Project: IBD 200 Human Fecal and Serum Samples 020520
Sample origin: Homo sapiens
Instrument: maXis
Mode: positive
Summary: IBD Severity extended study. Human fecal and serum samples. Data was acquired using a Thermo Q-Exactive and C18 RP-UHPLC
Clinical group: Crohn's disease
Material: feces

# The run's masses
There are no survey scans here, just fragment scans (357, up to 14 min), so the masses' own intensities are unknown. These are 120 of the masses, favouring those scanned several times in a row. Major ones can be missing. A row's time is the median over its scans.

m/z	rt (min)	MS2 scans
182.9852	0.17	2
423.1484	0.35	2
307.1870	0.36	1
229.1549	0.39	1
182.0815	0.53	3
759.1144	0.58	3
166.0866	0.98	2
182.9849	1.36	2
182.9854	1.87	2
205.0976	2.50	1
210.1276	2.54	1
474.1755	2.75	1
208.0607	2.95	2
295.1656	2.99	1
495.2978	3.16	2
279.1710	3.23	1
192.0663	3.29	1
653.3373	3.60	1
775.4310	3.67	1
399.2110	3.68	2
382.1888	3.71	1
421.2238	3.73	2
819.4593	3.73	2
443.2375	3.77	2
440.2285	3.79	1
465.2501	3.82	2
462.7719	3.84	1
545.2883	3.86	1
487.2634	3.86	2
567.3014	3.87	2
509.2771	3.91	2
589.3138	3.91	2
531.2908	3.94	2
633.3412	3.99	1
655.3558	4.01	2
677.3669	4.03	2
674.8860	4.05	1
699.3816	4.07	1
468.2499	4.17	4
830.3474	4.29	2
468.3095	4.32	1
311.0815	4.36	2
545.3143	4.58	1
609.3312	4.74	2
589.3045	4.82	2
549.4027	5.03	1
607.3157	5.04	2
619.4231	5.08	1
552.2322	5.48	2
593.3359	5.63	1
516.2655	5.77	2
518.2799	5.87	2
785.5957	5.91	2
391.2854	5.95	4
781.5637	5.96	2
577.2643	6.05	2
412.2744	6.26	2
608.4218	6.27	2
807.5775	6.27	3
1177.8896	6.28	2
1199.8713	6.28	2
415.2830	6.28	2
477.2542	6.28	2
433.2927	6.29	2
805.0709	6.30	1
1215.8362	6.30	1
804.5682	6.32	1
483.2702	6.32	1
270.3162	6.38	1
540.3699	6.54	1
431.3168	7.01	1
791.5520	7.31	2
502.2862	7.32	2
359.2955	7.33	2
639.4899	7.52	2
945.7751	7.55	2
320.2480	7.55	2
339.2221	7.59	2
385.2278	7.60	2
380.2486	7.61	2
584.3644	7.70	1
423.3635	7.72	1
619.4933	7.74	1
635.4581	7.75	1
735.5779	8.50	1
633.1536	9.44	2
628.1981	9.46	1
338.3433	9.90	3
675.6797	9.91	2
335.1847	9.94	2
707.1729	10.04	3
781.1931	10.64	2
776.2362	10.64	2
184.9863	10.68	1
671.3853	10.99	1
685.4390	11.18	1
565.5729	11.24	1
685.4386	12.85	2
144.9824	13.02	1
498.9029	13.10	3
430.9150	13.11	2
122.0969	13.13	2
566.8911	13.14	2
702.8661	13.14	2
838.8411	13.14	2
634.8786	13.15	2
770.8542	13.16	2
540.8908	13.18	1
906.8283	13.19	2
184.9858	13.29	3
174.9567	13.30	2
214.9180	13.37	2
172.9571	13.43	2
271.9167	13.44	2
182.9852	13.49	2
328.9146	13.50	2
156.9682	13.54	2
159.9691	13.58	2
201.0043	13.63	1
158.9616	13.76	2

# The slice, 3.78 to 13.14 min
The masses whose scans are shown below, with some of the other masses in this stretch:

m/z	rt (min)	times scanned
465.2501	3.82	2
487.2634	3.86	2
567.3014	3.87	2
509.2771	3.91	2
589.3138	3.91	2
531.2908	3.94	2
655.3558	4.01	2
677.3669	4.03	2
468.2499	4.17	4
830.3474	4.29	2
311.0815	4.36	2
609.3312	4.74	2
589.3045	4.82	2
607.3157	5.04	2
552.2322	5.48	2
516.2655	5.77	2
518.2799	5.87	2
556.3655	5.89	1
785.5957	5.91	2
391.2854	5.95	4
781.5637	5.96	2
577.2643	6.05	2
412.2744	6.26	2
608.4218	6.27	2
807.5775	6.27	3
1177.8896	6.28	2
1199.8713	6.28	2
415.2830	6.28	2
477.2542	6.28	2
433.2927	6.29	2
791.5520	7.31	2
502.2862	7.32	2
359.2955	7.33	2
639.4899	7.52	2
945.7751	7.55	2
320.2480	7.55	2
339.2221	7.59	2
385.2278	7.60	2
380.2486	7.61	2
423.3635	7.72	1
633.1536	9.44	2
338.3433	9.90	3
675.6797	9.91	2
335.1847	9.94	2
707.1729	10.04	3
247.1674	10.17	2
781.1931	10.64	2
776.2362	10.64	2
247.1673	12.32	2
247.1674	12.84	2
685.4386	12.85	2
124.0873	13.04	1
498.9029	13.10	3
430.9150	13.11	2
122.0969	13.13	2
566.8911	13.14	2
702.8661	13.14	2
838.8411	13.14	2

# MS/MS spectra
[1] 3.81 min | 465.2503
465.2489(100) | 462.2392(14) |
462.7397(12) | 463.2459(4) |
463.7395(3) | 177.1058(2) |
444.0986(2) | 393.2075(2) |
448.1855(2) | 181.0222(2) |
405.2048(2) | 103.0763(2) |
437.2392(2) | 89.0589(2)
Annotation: Small ions: 103.0763 C5H11O2+, 89.0589 C4H9O2+. Formula: undetermined. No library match.

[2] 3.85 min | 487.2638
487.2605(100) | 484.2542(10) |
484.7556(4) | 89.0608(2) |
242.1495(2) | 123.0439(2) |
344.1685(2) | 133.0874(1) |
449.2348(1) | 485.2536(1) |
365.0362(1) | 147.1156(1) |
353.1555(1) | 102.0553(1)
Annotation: Small ions: 102.0553 C4H8NO2+, 89.0608 C4H9O2+. Formula: undetermined. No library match.

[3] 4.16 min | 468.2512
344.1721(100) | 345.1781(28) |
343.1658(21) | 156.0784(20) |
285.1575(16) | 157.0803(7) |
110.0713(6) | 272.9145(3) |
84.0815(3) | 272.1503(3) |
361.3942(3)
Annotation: Ion formula probably C26H34N3O5+. This spectrum alone may not be enough to confirm it. (p = 0.75).
Fragment ions: m/z 344.1721 C19H24N2O4+• | m/z 343.1658 C19H23N2O4+ (loss of C7H11NO) | m/z 285.1575 C14H23NO5+• | m/z 110.0713 C5H8N3+

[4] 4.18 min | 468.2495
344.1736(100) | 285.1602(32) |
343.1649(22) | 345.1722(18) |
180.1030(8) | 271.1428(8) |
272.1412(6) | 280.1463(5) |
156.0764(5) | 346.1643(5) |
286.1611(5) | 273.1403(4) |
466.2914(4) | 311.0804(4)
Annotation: Ion formula probably C26H34N3O5+. Possibly formed in the source. (p = 0.78).
Fragment ions: m/z 346.1643 C19H24NO5+ (loss of C7H10N2) | m/z 345.1722 C23H23NO2+• | m/z 344.1736 C19H24N2O4+• | m/z 343.1649 C19H23N2O4+ (loss of C7H11NO) | m/z 285.1602 C17H21N2O2+ (loss of C9H13NO3) | m/z 273.1403 C19H17N2+ (loss of C7H17NO5) | m/z 271.1428 C16H19N2O2+ (loss of C10H15NO3) | m/z 180.1030 C10H14NO2+ | m/z 156.0764 C6H10N3O2+

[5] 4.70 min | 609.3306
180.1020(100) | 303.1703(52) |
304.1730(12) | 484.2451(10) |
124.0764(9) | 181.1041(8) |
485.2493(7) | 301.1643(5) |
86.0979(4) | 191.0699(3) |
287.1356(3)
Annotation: C33H45N4O7+; most likely C33H44N4O7 as [M+H]+. No structure assigned. (p = 0.86). Likely class: Tetrapyrroles and derivatives.
Fragment ions: m/z 303.1703 C17H23N2O3+ | m/z 180.1020 C10H14NO2+ | m/z 124.0764 C7H10NO+

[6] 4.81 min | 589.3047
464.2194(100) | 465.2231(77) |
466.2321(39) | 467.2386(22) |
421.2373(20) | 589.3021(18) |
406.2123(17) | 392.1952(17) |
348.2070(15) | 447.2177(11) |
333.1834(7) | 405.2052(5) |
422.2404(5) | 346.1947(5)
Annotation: C33H41N4O6+; most likely C33H40N4O6 as [M+H]+. No structure assigned. (p = 0.86). Likely class: Tetrapyrroles and derivatives.
Chance of each structure for C33H40N4O6 [M+H]+: CC=C1C(=CC2=NC(=Cc3[nH]c(CC4NC(=O)C(CC)=C4C)c(C)c3CCC(=O)O)C(CCC(=O)O)=C2C)NC(=O)C1C (in silico) 0.13 | something else 0.87
Fragment ions: m/z 589.3021 C33H41N4O6+ precursor | m/z 467.2386 C26H33N3O5+• | m/z 466.2321 C26H32N3O5+ (loss of C7H9NO) | m/z 465.2231 C26H31N3O5+• | m/z 447.2177 C28H31O5+ (loss of C5H10N4O) | m/z 406.2123 C24H28N3O3+ (loss of C9H13NO3) | m/z 405.2052 C26H29O4+ (loss of C7H12N4O2) | m/z 392.1952 C23H26N3O3+ (loss of C10H15NO3) | m/z 348.2070 C22H26N3O+

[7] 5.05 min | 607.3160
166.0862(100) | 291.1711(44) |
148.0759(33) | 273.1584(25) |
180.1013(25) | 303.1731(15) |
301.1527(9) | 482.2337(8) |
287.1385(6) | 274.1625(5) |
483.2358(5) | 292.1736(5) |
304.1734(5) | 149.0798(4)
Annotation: Ion formula probably C33H43N4O7+. A better scan would help confirm this. (p = 0.87).
Fragment ions: m/z 483.2358 C28H35O7+ (loss of C5H8N4) | m/z 482.2337 C31H32NO4+ | m/z 291.1711 C16H23N2O3+ | m/z 287.1385 C16H19N2O3+ | m/z 273.1584 C16H21N2O2+ | m/z 180.1013 C10H14NO2+ | m/z 166.0862 C9H12NO2+ | m/z 148.0759 C9H10NO+

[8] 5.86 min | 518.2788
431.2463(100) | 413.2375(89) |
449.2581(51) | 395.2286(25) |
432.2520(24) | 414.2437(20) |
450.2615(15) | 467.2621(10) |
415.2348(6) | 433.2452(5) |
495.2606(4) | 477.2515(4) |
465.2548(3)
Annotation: Candidate ion formulas, none certain: C25H44NO8S+ 0.18. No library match.

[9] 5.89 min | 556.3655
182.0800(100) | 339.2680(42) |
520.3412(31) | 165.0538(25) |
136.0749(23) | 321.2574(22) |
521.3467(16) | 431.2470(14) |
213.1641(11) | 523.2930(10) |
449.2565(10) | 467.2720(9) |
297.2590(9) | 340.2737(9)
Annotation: Likely Tyr-DCA, CC(CCC(=O)NC(Cc1ccc(O)cc1)C(=O)O)C1CCC2C3CCC4CC(O)CCC4(C)C3CC(O)C12C or a close isomer (C33H49NO6, [M+H]+). (p = 0.89). Likely class: Steroids and steroid derivatives.
Chance of each structure for C33H49NO6 [M+H]+: Tyr-DCA, CC(CCC(=O)NC(Cc1ccc(O)cc1)C(=O)O)C1CCC2C3CCC4CC(O)CCC4(C)C3CC(O)C12C 0.34 | Tyr-CDCA, CC(CCC(=O)NC(Cc1ccc(O)cc1)C(=O)O)C1CCC2C3C(O)CC4CC(O)CCC4(C)C3CCC12C 0.05 | something else 0.61
Fragment ions: m/z 521.3467 C33H47NO4+• | m/z 520.3412 C33H46NO4+ (loss of 2 H2O) | m/z 339.2680 C24H35O+ | m/z 321.2574 C24H33+ | m/z 297.2590 C22H33+ | m/z 213.1641 C16H21+ | m/z 182.0800 C9H12NO3+ | m/z 165.0538 C9H9O3+ | m/z 136.0749 C8H10NO+

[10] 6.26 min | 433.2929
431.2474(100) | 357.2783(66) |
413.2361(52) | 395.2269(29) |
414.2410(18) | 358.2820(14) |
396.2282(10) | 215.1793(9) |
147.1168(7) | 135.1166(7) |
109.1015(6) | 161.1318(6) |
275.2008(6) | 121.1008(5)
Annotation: Composition C24H42NaO5+; not identified further. This ion alone may not settle the call. Much of the strong signal is not assigned to this ion.

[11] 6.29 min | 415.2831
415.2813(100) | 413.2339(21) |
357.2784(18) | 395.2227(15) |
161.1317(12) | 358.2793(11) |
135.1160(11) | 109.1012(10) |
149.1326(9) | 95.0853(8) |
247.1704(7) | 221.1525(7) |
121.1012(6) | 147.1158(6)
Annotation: Composition C24H40NaO4+; not identified further. (p = 1.00). Likely class: Steroids and steroid derivatives.
Fragment ions: m/z 415.2813 C24H40NaO4+ precursor | m/z 247.1704 C16H23O2+ (loss of C8H17NaO2) | m/z 161.1317 C12H17+ | m/z 149.1326 C11H17+ | m/z 147.1158 C11H15+ | m/z 135.1160 C10H15+ | m/z 121.1012 C9H13+ | m/z 109.1012 C8H13+ | m/z 95.0853 C7H11+

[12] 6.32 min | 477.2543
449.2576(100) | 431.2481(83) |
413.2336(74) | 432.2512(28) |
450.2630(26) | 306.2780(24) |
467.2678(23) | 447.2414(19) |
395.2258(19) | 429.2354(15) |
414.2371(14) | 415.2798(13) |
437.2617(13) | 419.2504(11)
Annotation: Precursor loses CO to 449.2576, CH2O to 447.2414, CH2O2 to 431.2481. Formula: undetermined. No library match.

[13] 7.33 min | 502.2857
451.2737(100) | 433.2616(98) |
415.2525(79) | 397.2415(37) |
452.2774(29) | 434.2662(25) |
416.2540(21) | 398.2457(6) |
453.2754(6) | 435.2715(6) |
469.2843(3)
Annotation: Candidate ion formulas, none certain: C25H44NO7S+ 0.22. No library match.

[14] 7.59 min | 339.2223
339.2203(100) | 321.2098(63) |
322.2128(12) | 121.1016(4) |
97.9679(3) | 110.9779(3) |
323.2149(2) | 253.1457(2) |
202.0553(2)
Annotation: Precursor loses H2O to 321.2098. Small ions: 121.1016 C9H13+. Candidate ion formulas, none certain: C17H31N4OS+ 0.43. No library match.

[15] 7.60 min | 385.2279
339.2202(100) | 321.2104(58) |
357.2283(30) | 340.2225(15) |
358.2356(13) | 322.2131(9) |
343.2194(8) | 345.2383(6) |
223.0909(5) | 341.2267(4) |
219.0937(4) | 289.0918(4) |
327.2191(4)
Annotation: Precursor loses CH2O2 to 339.2202, CH2O2 + H2O to 321.2104. Candidate ion formulas, none certain: C18H33N4O3S+ 0.13. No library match.

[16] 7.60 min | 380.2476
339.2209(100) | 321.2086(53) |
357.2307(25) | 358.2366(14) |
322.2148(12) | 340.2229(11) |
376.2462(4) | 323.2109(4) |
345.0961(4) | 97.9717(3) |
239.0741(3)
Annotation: Candidate ion formulas, none certain: C18H38NO5S+ 0.22. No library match.

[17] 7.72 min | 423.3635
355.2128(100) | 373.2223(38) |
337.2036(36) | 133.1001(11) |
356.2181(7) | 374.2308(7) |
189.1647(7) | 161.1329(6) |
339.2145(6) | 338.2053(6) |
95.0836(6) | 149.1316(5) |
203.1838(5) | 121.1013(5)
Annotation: Ion formula probably C30H47O+. A better scan would help confirm this. Much of the strong signal is not assigned to this ion.

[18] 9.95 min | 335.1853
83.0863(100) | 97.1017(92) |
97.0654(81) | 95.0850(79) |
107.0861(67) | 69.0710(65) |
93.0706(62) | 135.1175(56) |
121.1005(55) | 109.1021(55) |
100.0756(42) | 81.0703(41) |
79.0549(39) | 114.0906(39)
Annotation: Ion formula probably C17H28NaO5+. This spectrum alone may not be enough to confirm it. (p = 0.65).
Chance of each structure for C17H28O5 [M+Na]+: Arteether, CCOC1OC2OC3(C)CCC4C(C)CCC(C1C)C24OO3 0.06 | C=CCC1(C)C2OC(C)(C)OC2OC1(C)C1COC(C)(C)O1 0.04 | something else 0.90
Fragment ions: m/z 135.1175 C10H15+ | m/z 121.1005 C9H13+ | m/z 109.1021 C8H13+ | m/z 107.0861 C8H11+ | m/z 97.1017 C7H13+ | m/z 97.0654 C6H9O+ | m/z 95.0850 C7H11+ | m/z 93.0706 C7H9+ | m/z 83.0863 C6H11+ | m/z 81.0703 C6H9+ | m/z 79.0549 C6H7+ | m/z 69.0710 C5H9+

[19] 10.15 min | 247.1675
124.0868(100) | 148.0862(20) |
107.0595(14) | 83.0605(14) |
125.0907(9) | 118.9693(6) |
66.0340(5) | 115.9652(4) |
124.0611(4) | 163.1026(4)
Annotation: Ion formula probably C12H19N6+. (p = 0.74).
Fragment ions: m/z 148.0862 C8H10N3+ (loss of C4H9N3) | m/z 124.0868 C6H10N3+ (loss of C6H9N3) | m/z 107.0595 C6H7N2+ (loss of C6H12N4) | m/z 83.0605 C4H7N2+ (loss of C8H12N4) | m/z 66.0340 C4H4N+ (loss of C8H15N5)

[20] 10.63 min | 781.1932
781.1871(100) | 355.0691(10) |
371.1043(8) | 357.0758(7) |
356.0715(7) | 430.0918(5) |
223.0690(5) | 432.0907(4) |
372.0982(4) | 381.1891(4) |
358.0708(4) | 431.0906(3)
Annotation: Reads as siloxane background ion. A better scan would help confirm this. (p = 0.93)

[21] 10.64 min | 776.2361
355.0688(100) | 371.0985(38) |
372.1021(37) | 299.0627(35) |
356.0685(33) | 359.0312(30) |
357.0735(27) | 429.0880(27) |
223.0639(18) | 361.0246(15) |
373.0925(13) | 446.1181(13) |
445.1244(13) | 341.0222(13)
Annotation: Reads as siloxane background ion. (p = 0.95)

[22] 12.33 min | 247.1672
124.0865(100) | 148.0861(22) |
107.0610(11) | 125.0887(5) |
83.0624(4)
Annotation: Ion formula probably C12H19N6+. (p = 0.74).
Fragment ions: m/z 148.0861 C8H10N3+ (loss of C4H9N3) | m/z 124.0865 C6H10N3+ (loss of C6H9N3) | m/z 107.0610 C6H7N2+ (loss of C6H12N4)

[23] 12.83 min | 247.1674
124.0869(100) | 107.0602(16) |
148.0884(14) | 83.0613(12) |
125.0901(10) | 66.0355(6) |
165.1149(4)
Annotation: Ion formula probably C12H19N6+. (p = 0.74).
Fragment ions: m/z 124.0869 C6H10N3+ (loss of C6H9N3) | m/z 107.0602 C6H7N2+ (loss of C6H12N4) | m/z 83.0613 C4H7N2+ (loss of C8H12N4)

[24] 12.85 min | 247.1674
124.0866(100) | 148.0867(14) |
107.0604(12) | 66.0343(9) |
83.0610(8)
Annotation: Ion formula probably C12H19N6+. (p = 0.74).
Fragment ions: m/z 148.0867 C8H10N3+ (loss of C4H9N3) | m/z 124.0866 C6H10N3+ (loss of C6H9N3) | m/z 107.0604 C6H7N2+ (loss of C6H12N4) | m/z 83.0610 C4H7N2+ (loss of C8H12N4) | m/z 66.0343 C4H4N+ (loss of C8H15N5)

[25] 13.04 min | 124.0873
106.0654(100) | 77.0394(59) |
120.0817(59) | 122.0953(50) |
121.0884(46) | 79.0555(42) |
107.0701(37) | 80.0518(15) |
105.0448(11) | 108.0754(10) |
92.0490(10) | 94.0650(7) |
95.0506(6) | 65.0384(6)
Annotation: Ion formula probably C6H10N3+. This spectrum alone may not be enough to confirm it. Much of the strong signal is not assigned to this ion.

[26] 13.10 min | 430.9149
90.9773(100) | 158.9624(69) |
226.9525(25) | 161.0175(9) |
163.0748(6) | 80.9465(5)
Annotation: Reads as salt cluster ion. (p = 0.80)

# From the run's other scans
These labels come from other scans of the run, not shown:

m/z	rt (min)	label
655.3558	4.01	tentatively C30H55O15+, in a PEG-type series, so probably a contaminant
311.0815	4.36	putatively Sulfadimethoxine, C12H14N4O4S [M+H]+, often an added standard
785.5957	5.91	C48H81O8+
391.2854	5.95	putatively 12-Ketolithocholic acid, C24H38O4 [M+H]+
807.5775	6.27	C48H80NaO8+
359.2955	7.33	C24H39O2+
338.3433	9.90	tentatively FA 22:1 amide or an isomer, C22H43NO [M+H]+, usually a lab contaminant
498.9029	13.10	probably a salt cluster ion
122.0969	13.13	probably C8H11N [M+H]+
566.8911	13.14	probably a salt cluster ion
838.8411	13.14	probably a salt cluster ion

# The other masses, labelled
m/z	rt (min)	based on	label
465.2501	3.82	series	probably a PEG-type polymer or detergent, one of a series with steps of C2H4O
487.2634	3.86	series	probably a PEG-type polymer or detergent, one of a series with steps of C2H4O
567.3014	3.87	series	probably a PEG-type polymer or detergent, one of a series with steps of C2H4O
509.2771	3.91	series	probably a PEG-type polymer or detergent, one of a series with steps of C2H4O
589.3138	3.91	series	probably a PEG-type polymer or detergent, one of a series with steps of C2H4O
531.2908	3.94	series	probably a PEG-type polymer or detergent, one of a series with steps of C2H4O
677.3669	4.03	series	probably a PEG-type polymer or detergent, one of a series with steps of C2H4O
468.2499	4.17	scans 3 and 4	tentatively C26H34N3O5+
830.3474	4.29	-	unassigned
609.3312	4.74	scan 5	probably C33H44N4O7 [M+H]+
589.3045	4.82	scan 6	probably C33H40N4O6 [M+H]+
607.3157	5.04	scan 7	tentatively C33H43N4O7+
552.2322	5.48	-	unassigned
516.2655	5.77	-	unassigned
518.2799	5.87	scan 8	unassigned
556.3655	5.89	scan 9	likely Tyr-DCA or an isomer, C33H49NO6 [M+H]+
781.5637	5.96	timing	probably [2M+H]+ of the molecule that gives 391.2854 (putatively 12-Ketolithocholic acid)
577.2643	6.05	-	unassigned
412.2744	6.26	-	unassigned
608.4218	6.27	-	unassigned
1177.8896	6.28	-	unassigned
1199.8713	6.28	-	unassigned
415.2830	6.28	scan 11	C24H40NaO4+
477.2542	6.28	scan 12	unassigned
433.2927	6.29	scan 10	probably C24H42NaO5+ (the spectrum may be mixed)
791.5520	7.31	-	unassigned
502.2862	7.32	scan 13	unassigned
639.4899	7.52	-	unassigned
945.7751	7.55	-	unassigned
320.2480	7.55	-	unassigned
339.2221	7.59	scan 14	unassigned
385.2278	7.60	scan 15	unassigned
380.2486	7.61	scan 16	unassigned
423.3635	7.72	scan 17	tentatively C30H47O+ (the spectrum may be mixed)
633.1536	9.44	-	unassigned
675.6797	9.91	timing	probably [2M+H]+ of the molecule that gives 338.3433 (tentatively FA 22:1 amide or an isomer), usually a lab contaminant
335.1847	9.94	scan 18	tentatively C17H28NaO5+
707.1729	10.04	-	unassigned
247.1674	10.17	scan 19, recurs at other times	tentatively C12H19N6+ (perhaps background, or a peak's tail)
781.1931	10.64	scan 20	probably a siloxane background ion
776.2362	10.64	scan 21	probably a siloxane background ion
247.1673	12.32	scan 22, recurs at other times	tentatively C12H19N6+ (perhaps background, or a peak's tail)
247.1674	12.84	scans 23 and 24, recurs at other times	tentatively C12H19N6+ (perhaps background, or a peak's tail)
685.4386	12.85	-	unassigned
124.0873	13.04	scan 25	tentatively C6H10N3+ (the spectrum may be mixed)
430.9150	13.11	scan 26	probably a salt cluster ion
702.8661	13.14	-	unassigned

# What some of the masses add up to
- At 5.95 min, 2 masses probably come from one molecule, putatively 12-Ketolithocholic acid (C24H38O4): 391.2854 [M+H]+ and 781.5637 [2M+H]+.
- At 9.90 min, 2 masses probably come from one molecule, tentatively FA 22:1 amide or an isomer (C22H43NO), usually a lab contaminant: 338.3433 [M+H]+ and 675.6797 [2M+H]+.